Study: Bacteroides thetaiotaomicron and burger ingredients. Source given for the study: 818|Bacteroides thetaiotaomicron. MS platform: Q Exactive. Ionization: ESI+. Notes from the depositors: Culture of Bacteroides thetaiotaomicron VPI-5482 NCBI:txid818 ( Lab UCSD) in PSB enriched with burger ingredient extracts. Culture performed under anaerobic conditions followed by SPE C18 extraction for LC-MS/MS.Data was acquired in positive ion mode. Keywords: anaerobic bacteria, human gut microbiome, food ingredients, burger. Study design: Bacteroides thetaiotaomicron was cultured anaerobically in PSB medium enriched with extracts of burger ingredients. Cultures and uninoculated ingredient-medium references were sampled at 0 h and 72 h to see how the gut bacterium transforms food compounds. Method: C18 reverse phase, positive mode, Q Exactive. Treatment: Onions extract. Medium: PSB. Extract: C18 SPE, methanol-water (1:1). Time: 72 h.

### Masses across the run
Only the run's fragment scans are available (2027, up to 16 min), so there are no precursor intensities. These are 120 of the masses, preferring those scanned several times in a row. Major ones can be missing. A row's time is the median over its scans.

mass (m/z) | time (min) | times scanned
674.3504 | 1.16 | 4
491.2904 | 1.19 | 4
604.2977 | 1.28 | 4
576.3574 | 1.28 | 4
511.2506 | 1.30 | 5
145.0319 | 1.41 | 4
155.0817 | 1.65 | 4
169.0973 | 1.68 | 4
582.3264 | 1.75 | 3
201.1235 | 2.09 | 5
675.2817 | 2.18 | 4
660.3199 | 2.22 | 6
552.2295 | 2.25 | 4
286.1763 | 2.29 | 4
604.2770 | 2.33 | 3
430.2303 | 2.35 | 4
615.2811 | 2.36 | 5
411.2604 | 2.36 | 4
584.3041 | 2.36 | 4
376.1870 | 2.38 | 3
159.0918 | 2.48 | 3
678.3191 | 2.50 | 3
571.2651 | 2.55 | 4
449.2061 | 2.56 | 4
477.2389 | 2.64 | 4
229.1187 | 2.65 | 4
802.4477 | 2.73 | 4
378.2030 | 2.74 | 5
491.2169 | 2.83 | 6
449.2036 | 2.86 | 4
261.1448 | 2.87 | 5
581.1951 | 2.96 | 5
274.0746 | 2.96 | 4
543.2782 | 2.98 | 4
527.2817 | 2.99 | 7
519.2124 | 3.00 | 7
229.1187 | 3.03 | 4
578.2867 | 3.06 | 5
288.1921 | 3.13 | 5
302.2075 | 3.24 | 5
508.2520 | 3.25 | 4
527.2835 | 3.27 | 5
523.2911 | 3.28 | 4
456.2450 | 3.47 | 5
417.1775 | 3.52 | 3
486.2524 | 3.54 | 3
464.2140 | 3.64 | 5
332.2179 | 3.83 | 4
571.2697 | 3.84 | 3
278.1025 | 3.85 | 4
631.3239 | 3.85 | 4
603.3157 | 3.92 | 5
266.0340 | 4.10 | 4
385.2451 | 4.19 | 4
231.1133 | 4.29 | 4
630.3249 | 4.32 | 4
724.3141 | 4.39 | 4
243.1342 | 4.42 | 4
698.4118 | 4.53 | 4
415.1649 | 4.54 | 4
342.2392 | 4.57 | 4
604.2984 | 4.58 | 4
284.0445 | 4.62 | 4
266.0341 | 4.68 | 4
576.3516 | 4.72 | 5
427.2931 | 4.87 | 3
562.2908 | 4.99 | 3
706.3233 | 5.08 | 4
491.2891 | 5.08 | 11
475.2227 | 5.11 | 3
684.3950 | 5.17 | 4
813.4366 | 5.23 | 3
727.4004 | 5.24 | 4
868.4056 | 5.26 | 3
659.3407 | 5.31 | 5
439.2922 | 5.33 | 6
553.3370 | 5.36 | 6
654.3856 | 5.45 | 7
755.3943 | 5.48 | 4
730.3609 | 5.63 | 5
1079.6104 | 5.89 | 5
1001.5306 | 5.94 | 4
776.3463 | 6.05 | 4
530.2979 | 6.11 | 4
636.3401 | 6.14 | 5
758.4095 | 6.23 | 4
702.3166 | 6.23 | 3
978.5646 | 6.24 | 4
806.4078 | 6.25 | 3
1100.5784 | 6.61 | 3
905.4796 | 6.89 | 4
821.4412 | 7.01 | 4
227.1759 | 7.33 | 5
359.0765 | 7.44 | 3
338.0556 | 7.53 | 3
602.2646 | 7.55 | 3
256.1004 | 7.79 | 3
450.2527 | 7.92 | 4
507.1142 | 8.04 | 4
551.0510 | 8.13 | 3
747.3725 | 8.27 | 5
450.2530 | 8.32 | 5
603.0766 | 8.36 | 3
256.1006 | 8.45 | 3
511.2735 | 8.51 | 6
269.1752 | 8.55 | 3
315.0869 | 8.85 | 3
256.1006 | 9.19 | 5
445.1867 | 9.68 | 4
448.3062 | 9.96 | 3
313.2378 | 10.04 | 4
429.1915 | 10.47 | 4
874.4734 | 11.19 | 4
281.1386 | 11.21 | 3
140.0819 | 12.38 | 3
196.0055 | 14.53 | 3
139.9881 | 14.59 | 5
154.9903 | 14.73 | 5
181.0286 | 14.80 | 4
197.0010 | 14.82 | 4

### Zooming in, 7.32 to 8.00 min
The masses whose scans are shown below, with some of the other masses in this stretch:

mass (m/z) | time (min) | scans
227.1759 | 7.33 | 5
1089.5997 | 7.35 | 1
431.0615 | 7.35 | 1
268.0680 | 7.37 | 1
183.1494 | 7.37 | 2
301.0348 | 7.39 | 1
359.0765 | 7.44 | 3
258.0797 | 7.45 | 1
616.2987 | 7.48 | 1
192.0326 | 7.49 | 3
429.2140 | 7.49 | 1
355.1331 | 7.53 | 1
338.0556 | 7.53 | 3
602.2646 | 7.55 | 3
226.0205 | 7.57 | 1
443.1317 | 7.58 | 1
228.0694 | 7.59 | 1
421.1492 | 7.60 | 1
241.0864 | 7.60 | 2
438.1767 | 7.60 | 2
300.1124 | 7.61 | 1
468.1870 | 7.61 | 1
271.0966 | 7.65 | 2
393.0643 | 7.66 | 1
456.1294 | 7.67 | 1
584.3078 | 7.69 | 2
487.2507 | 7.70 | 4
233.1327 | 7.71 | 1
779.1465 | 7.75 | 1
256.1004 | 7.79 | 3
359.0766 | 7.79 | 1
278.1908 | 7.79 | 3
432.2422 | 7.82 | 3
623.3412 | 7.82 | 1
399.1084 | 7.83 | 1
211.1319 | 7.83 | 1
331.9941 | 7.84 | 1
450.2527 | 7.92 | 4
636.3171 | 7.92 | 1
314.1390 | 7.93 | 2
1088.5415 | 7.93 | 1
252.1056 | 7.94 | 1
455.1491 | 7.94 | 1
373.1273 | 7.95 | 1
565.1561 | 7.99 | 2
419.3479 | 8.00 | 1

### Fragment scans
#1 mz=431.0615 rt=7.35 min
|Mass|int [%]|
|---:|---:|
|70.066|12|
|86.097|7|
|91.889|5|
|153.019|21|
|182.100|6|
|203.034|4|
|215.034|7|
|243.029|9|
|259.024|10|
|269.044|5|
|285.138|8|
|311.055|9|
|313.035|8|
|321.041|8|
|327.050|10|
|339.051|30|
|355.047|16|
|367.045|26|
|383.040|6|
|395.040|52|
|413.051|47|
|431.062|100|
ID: Mass differences fit H2O to 413.051, 2 H2O to 395.040, CH2O2 + H2O to 367.045. Low-mass fragments fit 86.097 C5H12N+, 70.066 C4H8N+. Often a marker: 70.066 (proline immonium); isomers are possible. No confident formula. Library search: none.

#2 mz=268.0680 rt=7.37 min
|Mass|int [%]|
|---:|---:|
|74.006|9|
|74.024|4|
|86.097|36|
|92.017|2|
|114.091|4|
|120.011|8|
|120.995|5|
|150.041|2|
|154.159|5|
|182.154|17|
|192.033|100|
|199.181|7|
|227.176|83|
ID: Low-mass fragments fit 86.097 C5H12N+. Often a marker: 86.097 (leucine or isoleucine immonium); isomers are possible. No confident formula. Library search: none.

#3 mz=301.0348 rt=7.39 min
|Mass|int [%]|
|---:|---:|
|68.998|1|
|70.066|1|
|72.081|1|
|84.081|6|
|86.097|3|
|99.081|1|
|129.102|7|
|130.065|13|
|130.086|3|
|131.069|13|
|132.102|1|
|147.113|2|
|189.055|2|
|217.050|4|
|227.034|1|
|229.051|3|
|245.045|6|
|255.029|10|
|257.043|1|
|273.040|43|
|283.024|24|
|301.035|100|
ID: Mass differences fit H2O to 283.024, CO to 273.040, CH2O2 to 255.029. Candidate ion formulas, none certain: C7H15N2O7P2+, score 0.60. Top candidate: [M+H]+ of C7H14N2O7P2. Under C7H15N2O7P2+: peaks explained: 283.024 C7H13N2O6P2+, 273.040 C6H15N2O6P2+, 255.029 C6H13N2O5P2+, 245.045 C5H15N2O5P2+, 229.051 C5H15N2O4P2+, 217.050 C4H15N2O4P2+, 147.113 C6H15N2O2+, 130.086 C6H12NO2+, 129.102 C6H13N2O+, 86.097 C5H12N+, 84.081 C5H10N+. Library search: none.

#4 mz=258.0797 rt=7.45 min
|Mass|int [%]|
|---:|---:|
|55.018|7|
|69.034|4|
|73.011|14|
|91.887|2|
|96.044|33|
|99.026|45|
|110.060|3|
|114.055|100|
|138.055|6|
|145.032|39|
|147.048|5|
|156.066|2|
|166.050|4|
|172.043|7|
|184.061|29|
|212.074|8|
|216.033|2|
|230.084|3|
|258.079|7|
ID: Tentative composition C11H16NO4S+.
Assigned peaks: 55.018: C3H3O+; 69.034: C4H5O+ (C7H11NO3S lost); 73.011: C3H5S+ (C8H11NO4 lost); 96.044: C5H6NO+ (C6H10O3S lost); 99.026: C5H7S+ (C6H9NO4 lost); 114.055: C5H8NO2+ (C6H8O2S lost); 138.055: C7H8NO2+ (C4H8O2S lost); 145.032: C6H9O2S+ (C5H7NO2 lost); 147.048: C6H11O2S+ (C5H5NO2 lost); 166.050: C8H8NO3+ (C3H8OS lost); 172.043: C7H10NO2S+ (C4H6O2 lost); 184.061: C8H10NO4+ (C3H6S lost); 212.074: C10H14NO2S+ (CH2O2 lost); 258.079: precursor

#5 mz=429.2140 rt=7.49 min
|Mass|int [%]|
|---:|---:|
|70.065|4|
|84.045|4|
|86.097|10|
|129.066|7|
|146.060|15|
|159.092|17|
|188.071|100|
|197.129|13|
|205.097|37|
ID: Likely formula C22H28N4O5 ([M+H]+, ion C22H29N4O5+).
Assigned peaks: 86.097: C5H12N+; 129.066: C5H9N2O2+; 146.060: C9H8NO+; 159.092: C10H11N2+; 188.071: C11H10NO2+; 197.129: C10H17N2O2+; 205.097: C11H13N2O2+
Possible structures for C22H28N4O5 [M+H]+ (probability): CCC(C)C(NC(=O)C1CCC(=O)N1)C(=O)NC(Cc1c[nH]c2ccccc12)C(=O)O (in silico) 14%; something else 86%

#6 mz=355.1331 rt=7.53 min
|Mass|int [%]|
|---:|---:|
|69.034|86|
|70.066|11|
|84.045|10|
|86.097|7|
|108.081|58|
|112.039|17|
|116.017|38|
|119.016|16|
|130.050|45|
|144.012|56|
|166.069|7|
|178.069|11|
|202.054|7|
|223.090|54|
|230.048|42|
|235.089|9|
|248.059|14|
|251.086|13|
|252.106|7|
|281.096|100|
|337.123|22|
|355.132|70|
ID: Likely formula C16H22N2O5S ([M+H]+, ion C16H23N2O5S+).
Assigned peaks: 69.034: C4H5O+; 70.066: C4H8N+; 84.045: C4H6NO+; 86.097: C5H12N+; 108.081: C7H10N+; 112.039: C5H6NO2+; 116.017: C4H6NOS+; 119.016: C4H7O2S+; 130.050: C5H8NO3+; 144.012: C5H6NO2S+; 166.069: C9H12NS+ (C7H11NO5 lost); 178.069: C10H12NS+ (C6H11NO5 lost); 202.054: C8H12NO3S+ (C8H11NO2 lost); 223.090: C11H15N2OS+ (C5H8O4 lost); 230.048: C9H12NO4S+ (C7H11NO lost); 248.059: C9H14NO5S+ (C7H9N lost); 251.086: C12H15N2O2S+ (C4H8O3 lost); 252.106: C13H18NO2S+ (C3H5NO3 lost); 281.096: C13H17N2O3S+ (C3H6O2 lost); 337.123: C16H21N2O4S+ (H2O lost); 355.132: precursor

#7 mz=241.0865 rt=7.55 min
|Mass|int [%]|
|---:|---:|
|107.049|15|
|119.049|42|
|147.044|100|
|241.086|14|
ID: Ion formula C15H13O3+; adduct and structure open.
Assigned peaks: 107.049: C7H7O+ (C8H6O2 lost); 119.049: C8H7O+ (C7H6O2 lost); 147.044: C9H7O2+ (C6H6O lost); 241.086: precursor

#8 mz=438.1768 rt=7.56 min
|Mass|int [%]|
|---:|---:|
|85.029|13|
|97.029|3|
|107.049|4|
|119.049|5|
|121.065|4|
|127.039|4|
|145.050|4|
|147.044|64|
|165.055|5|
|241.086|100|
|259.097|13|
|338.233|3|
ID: Likely formula C21H24O9 ([M+NH4]+, ion C21H28NO9+).
Assigned peaks: 85.029: C4H5O2+; 107.049: C7H7O+; 119.049: C8H7O+; 121.065: C8H9O+; 147.044: C9H7O2+; 165.055: C9H9O3+; 241.086: C15H13O3+ (C6H15NO6 lost); 259.097: C15H15O4+ (C6H13NO5 lost)

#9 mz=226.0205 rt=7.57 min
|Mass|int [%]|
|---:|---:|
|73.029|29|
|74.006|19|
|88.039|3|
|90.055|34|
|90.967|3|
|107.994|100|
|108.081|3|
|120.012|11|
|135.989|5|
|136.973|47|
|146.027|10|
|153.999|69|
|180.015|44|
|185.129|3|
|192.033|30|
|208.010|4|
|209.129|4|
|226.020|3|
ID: Likely formula C6H11NO4S2 ([M+H]+, ion C6H12NO4S2+).
Assigned peaks: 73.029: C3H5O2+ (C3H7NO2S2 lost); 74.006: C2H4NS+ (C4H8O4S lost); 90.055: C3H8NO2+ (C3H4O2S2 lost); 107.994: C2H6NS2+ (C4H6O4 lost); 120.012: C3H6NO2S+ (C3H6O2S lost); 135.989: C3H6NOS2+ (C3H6O3 lost); 136.973: C3H5O2S2+ (C3H7NO2 lost); 146.027: C5H8NO2S+ (CH4O2S lost); 153.999: C3H8NO2S2+ (C3H4O2 lost); 180.015: C5H10NO2S2+ (CH2O2 lost); 192.033: C6H10NO4S+ (H2S lost); 226.020: precursor

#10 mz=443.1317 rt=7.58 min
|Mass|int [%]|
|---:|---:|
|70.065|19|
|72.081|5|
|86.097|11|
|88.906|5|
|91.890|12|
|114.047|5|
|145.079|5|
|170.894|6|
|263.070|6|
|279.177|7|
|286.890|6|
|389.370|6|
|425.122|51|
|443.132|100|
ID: Appears at about the same time as scan 8, and together they fit one molecule, C21H24O9, as [M+NH4]+ there and [M+Na]+ here. Without that clue: Mass differences fit H2O to 425.122. Low-mass fragments fit 86.097 C5H12N+, 72.081 C4H10N+, 70.065 C4H8N+. Often a marker: 86.097 (leucine or isoleucine immonium), 70.065 (proline immonium); isomers are possible. No confident formula. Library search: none.

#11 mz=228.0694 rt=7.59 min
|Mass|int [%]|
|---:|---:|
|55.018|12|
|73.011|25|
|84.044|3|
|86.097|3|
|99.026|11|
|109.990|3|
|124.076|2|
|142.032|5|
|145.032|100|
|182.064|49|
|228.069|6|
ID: Ion formula C10H14NO3S+; adduct and structure open.
Assigned peaks: 55.018: C3H3O+ (C7H11NO2S lost); 73.011: C3H5S+ (C7H9NO3 lost); 99.026: C5H7S+ (C5H7NO3 lost); 142.032: C6H8NOS+ (C4H6O2 lost); 145.032: C6H9O2S+ (C4H5NO lost); 182.064: C9H12NOS+ (CH2O2 lost); 228.069: precursor
Possible structures for C10H13NO3S [M+H]+ (probability): C=CCSCC(NC(=O)C#CC)C(=O)O (in silico) 13%; something else 87%

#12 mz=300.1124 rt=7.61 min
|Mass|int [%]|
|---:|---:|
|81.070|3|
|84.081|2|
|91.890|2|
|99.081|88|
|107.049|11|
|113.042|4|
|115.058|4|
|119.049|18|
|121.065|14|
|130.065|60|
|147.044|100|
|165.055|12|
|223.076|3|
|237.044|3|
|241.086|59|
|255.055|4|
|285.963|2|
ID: Low-mass fragments fit 130.065 C9H8N+, 121.065 C8H9O+, 107.049 C7H7O+, 99.081 C6H11O+. Often a marker: 130.065 (indole methylene); isomers are possible. No confident formula. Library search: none.

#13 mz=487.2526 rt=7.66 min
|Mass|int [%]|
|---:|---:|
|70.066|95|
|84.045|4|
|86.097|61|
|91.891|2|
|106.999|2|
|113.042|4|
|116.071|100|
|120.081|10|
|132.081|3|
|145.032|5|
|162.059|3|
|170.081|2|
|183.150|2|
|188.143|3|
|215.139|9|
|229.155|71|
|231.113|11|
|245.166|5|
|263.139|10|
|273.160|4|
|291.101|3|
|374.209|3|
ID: Low-mass fragments fit 120.081 C8H10N+, 116.071 C5H10NO2+, 86.097 C5H12N+, 70.066 C4H8N+. Often a marker: 86.097 (leucine or isoleucine immonium), 70.066 (proline immonium); isomers are possible. No confident formula. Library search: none.

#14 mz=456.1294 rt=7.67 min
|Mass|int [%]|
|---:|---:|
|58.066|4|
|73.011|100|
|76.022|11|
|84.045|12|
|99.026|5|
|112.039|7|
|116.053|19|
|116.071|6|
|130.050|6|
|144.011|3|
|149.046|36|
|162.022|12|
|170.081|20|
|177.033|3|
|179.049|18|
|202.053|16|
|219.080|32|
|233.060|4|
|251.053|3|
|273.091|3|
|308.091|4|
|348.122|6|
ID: Likely formula C16H29N3O6S3 ([M+H]+, ion C16H30N3O6S3+).
Assigned peaks: 73.011: C3H5S+; 76.022: C2H6NS+; 84.045: C4H6NO+; 99.026: C5H7S+; 112.039: C5H6NO2+; 116.053: C5H10NS+; 116.071: C5H10NO2+; 130.050: C5H8NO3+; 162.022: C5H8NO3S+; 170.081: C8H12NO3+; 202.053: C8H12NO3S+; 308.091: C10H18N3O6S+ (C6H12S2 lost); 348.122: C13H22N3O6S+ (C3H8S2 lost)
Possible structures for C16H29N3O6S3 [M+H]+ (probability): CCCSSC(CC)SCC(NC(=O)CCC(N)C(=O)O)C(=O)NCC(=O)O (in silico) 11%; something else 89%

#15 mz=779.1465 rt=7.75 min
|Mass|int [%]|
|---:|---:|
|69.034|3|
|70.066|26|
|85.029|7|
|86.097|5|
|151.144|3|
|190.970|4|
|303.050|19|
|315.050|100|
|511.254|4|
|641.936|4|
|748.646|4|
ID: Low-mass fragments fit 85.029 C4H5O2+, 70.066 C4H8N+. Often a marker: 70.066 (proline immonium); isomers are possible. No confident formula. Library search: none.

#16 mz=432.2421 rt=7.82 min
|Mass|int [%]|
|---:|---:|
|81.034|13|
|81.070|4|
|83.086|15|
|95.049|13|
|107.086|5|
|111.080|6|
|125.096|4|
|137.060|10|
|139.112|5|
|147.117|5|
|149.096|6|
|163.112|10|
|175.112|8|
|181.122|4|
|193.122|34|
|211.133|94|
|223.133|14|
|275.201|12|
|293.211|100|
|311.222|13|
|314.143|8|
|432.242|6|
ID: Tentative composition C21H38NO6S+.
Assigned peaks: 81.034: C5H5O+; 81.070: C6H9+; 83.086: C6H11+; 95.049: C6H7O+; 107.086: C8H11+; 111.080: C7H11O+; 125.096: C8H13O+; 137.060: C8H9O2+; 139.112: C9H15O+; 147.117: C11H15+; 149.096: C10H13O+; 163.112: C11H15O+; 175.112: C12H15O+; 181.122: C11H17O2+; 193.122: C12H17O2+; 211.133: C12H19O3+; 223.133: C13H19O3+; 275.201: C18H27O2+; 293.211: C18H29O3+ (C3H9NO3S lost); 311.222: C18H31O4+ (C3H7NO2S lost); 314.143: C15H24NO4S+ (C6H14O2 lost); 432.242: precursor

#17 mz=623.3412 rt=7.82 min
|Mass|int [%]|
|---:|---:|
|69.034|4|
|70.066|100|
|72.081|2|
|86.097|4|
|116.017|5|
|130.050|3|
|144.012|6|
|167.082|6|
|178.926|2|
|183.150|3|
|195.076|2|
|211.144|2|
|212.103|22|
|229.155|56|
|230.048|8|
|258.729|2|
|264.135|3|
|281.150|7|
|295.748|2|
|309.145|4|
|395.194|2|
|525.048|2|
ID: Tentative composition C29H47N6O9+.
Assigned peaks: 70.066: C4H8N+; 167.082: C8H11N2O2+; 212.103: C9H14N3O3+; 229.155: C11H21N2O3+

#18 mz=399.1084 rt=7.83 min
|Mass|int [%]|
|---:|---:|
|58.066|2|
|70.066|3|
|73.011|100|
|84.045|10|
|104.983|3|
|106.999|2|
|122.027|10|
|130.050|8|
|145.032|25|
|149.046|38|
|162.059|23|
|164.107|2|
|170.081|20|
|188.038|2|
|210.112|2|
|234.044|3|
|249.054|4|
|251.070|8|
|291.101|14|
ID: Tentative composition C14H27N2O5S3+. Class: Carboxylic acids and derivatives.
Assigned peaks: 73.011: C3H5S+; 84.045: C4H6NO+; 122.027: C3H8NO2S+; 130.050: C5H8NO3+; 145.032: C6H9O2S+; 162.059: C6H12NO2S+; 170.081: C8H12NO3+; 291.101: C11H19N2O5S+ (C3H8S2 lost)
Possible structures for C14H26N2O5S3 [M+H]+ (probability): CCCSSC(CC)SCC(NC(=O)CCC(N)C(=O)O)C(=O)O (in silico) 17%; something else 83%

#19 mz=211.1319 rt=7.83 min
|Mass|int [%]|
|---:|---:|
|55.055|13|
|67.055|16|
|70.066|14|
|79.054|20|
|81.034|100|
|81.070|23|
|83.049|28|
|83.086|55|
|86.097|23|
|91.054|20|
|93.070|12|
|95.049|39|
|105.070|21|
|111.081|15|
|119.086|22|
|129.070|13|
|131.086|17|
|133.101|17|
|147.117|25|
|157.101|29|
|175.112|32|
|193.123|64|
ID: Mass differences fit 2 H2O to 175.112, CH2O2 + H2O to 147.117. Low-mass fragments fit 147.117 C11H15+, 133.101 C10H13+, 119.086 C9H11+, 111.081 C7H11O+, 105.070 C8H9+, 95.049 C6H7O+, 93.070 C7H9+, 91.054 C7H7+, 86.097 C5H12N+, 83.086 C6H11+, 83.049 C5H7O+, 81.070 C6H9+, 81.034 C5H5O+, 79.054 C6H7+, 67.055 C5H7+. Often a marker: 91.054 (benzyl or tropylium), 86.097 (leucine or isoleucine immonium); isomers are possible. No confident formula. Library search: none.

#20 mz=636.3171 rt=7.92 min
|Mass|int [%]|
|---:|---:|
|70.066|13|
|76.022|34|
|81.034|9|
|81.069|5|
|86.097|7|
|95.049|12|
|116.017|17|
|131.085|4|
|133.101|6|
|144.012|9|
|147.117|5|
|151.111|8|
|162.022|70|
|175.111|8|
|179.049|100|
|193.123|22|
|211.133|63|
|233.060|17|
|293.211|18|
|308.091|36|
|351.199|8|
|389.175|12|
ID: Likely formula C28H49N3O11S ([M+H]+, ion C28H50N3O11S+). This scan alone may not settle the call.
Assigned peaks: 70.066: C4H8N+; 76.022: C2H6NS+; 81.034: C5H5O+; 81.069: C6H9+; 86.097: C5H12N+; 95.049: C6H7O+; 116.017: C4H6NOS+; 131.085: C10H11+; 133.101: C10H13+; 144.012: C5H6NO2S+; 147.117: C11H15+; 151.111: C10H15O+; 162.022: C5H8NO3S+; 175.111: C12H15O+; 193.123: C12H17O2+; 211.133: C12H19O3+; 293.211: C18H29O3+; 308.091: C10H18N3O6S+; 351.199: C20H31O3S+; 389.175: C17H29N2O6S+

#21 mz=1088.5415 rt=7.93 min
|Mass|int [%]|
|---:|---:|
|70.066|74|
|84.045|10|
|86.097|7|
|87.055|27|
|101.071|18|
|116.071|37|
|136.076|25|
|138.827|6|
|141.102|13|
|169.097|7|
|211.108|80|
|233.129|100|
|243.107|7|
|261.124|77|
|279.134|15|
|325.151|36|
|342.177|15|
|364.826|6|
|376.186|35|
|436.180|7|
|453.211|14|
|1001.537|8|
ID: Tentative composition C53H74N11O14+.
Assigned peaks: 70.066: C4H8N+; 84.045: C4H6NO+; 86.097: C5H12N+; 87.055: C3H7N2O+; 101.071: C4H9N2O+; 116.071: C5H10NO2+; 136.076: C8H10NO+; 141.102: C7H13N2O+; 169.097: C8H13N2O2+; 211.108: C10H15N2O3+; 233.129: C13H17N2O2+; 261.124: C14H17N2O3+; 279.134: C14H19N2O4+; 325.151: C14H21N4O5+; 376.186: C19H26N3O5+; 1001.537: C52H73N8O12+ (CHN3O2 lost)

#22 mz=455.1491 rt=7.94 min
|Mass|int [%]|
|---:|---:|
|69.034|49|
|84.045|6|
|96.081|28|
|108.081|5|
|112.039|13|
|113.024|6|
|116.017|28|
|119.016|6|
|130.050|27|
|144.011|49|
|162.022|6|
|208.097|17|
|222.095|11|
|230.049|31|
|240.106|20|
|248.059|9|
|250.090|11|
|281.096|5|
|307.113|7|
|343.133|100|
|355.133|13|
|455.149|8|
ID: Candidate ion formulas, none certain: C20H27N2O8S+, score 0.60. Top candidate: [M+H]+ of C20H26N2O8S. Under C20H27N2O8S+: fragment formulas: 355.133 C16H23N2O5S+, 343.133 C15H23N2O5S+, 281.096 C13H17N2O3S+, 250.090 C13H16NO2S+, 248.059 C9H14NO5S+, 240.106 C12H18NO2S+, 230.049 C9H12NO4S+, 222.095 C12H16NOS+, 208.097 C11H14NO3+, 162.022 C5H8NO3S+, 144.011 C5H6NO2S+, 130.050 C5H8NO3+, 119.016 C4H7O2S+, 116.017 C4H6NOS+, 113.024 C5H5O3+, 112.039 C5H6NO2+, 108.081 C7H10N+, 96.081 C6H10N+, 84.045 C4H6NO+, 69.034 C4H5O+. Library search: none.

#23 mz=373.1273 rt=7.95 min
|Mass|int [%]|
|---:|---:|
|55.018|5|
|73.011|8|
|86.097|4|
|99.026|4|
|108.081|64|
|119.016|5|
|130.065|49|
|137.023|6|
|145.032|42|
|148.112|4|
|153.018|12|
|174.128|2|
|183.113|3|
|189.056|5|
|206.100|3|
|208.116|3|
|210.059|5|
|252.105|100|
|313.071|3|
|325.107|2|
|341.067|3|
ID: Low-mass fragments fit 137.023 C7H5O3+, 130.065 C9H8N+, 108.081 C7H10N+. Often a marker: 130.065 (indole methylene); isomers are possible. No confident formula. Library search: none.

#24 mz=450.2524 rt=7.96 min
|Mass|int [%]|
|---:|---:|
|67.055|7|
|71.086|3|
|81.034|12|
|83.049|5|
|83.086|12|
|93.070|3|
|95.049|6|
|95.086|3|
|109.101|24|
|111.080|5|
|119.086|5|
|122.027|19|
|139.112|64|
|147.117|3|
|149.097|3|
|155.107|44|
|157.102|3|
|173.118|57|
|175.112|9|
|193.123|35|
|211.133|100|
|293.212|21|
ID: Likely formula C21H39NO7S ([M+H]+, ion C21H40NO7S+).
Assigned peaks: 67.055: C5H7+; 81.034: C5H5O+; 83.049: C5H7O+; 83.086: C6H11+; 95.049: C6H7O+; 109.101: C8H13+; 111.080: C7H11O+; 119.086: C9H11+; 122.027: C3H8NO2S+; 139.112: C9H15O+; 155.107: C9H15O2+; 173.118: C9H17O3+; 175.112: C12H15O+; 193.123: C12H17O2+; 211.133: C12H19O3+; 293.212: C18H29O3+

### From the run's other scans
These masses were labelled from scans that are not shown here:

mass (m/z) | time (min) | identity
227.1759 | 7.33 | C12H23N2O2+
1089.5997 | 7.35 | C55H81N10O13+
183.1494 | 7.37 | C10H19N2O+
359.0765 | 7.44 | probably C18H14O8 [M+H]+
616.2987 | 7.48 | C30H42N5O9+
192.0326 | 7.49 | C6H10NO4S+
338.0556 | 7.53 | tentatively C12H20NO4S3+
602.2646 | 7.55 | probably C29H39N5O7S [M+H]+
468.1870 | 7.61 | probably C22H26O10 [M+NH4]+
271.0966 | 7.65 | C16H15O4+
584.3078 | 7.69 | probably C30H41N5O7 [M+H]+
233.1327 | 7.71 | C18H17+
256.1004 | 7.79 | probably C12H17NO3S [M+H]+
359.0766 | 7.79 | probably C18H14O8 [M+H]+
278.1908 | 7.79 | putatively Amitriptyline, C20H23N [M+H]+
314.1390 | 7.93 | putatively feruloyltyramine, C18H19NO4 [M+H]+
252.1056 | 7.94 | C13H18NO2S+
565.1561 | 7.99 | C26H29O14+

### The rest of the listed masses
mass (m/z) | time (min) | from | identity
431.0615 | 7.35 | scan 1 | unknown
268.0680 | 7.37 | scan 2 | unknown
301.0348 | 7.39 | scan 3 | unknown
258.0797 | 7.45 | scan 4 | tentatively C11H16NO4S+
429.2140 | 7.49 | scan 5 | probably C22H28N4O5 [M+H]+
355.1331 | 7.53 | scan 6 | probably C16H22N2O5S [M+H]+
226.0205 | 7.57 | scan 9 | probably C6H11NO4S2 [M+H]+
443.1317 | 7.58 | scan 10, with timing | probably [M+Na]+ of the molecule that gives 438.1767 (C21H24O9)
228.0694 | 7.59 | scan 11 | C10H14NO3S+
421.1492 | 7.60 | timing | probably [M+H]+ of the molecule that gives 438.1767 (C21H24O9)
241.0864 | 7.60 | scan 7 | C15H13O3+
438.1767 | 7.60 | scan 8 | probably C21H24O9 [M+NH4]+
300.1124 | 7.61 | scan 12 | unknown
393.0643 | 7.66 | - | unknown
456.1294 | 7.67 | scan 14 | probably C16H29N3O6S3 [M+H]+
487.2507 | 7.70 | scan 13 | unknown
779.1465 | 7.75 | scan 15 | unknown
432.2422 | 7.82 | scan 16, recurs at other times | tentatively C21H38NO6S+ (perhaps background, or a peak's tail)
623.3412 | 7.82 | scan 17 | tentatively C29H47N6O9+
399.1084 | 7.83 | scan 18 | tentatively C14H27N2O5S3+
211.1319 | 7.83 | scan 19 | unknown
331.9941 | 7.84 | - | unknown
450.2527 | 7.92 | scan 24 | probably C21H39NO7S [M+H]+
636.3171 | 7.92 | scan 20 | probably C28H49N3O11S [M+H]+
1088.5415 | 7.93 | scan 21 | tentatively C53H74N11O14+
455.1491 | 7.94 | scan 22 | unknown
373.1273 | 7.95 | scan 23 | unknown
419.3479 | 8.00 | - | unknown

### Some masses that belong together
- At 7.60 min, 3 masses probably come from one molecule, C21H24O9: 438.1767 [M+NH4]+, 421.1492 [M+H]+ and 443.1317 [M+Na]+.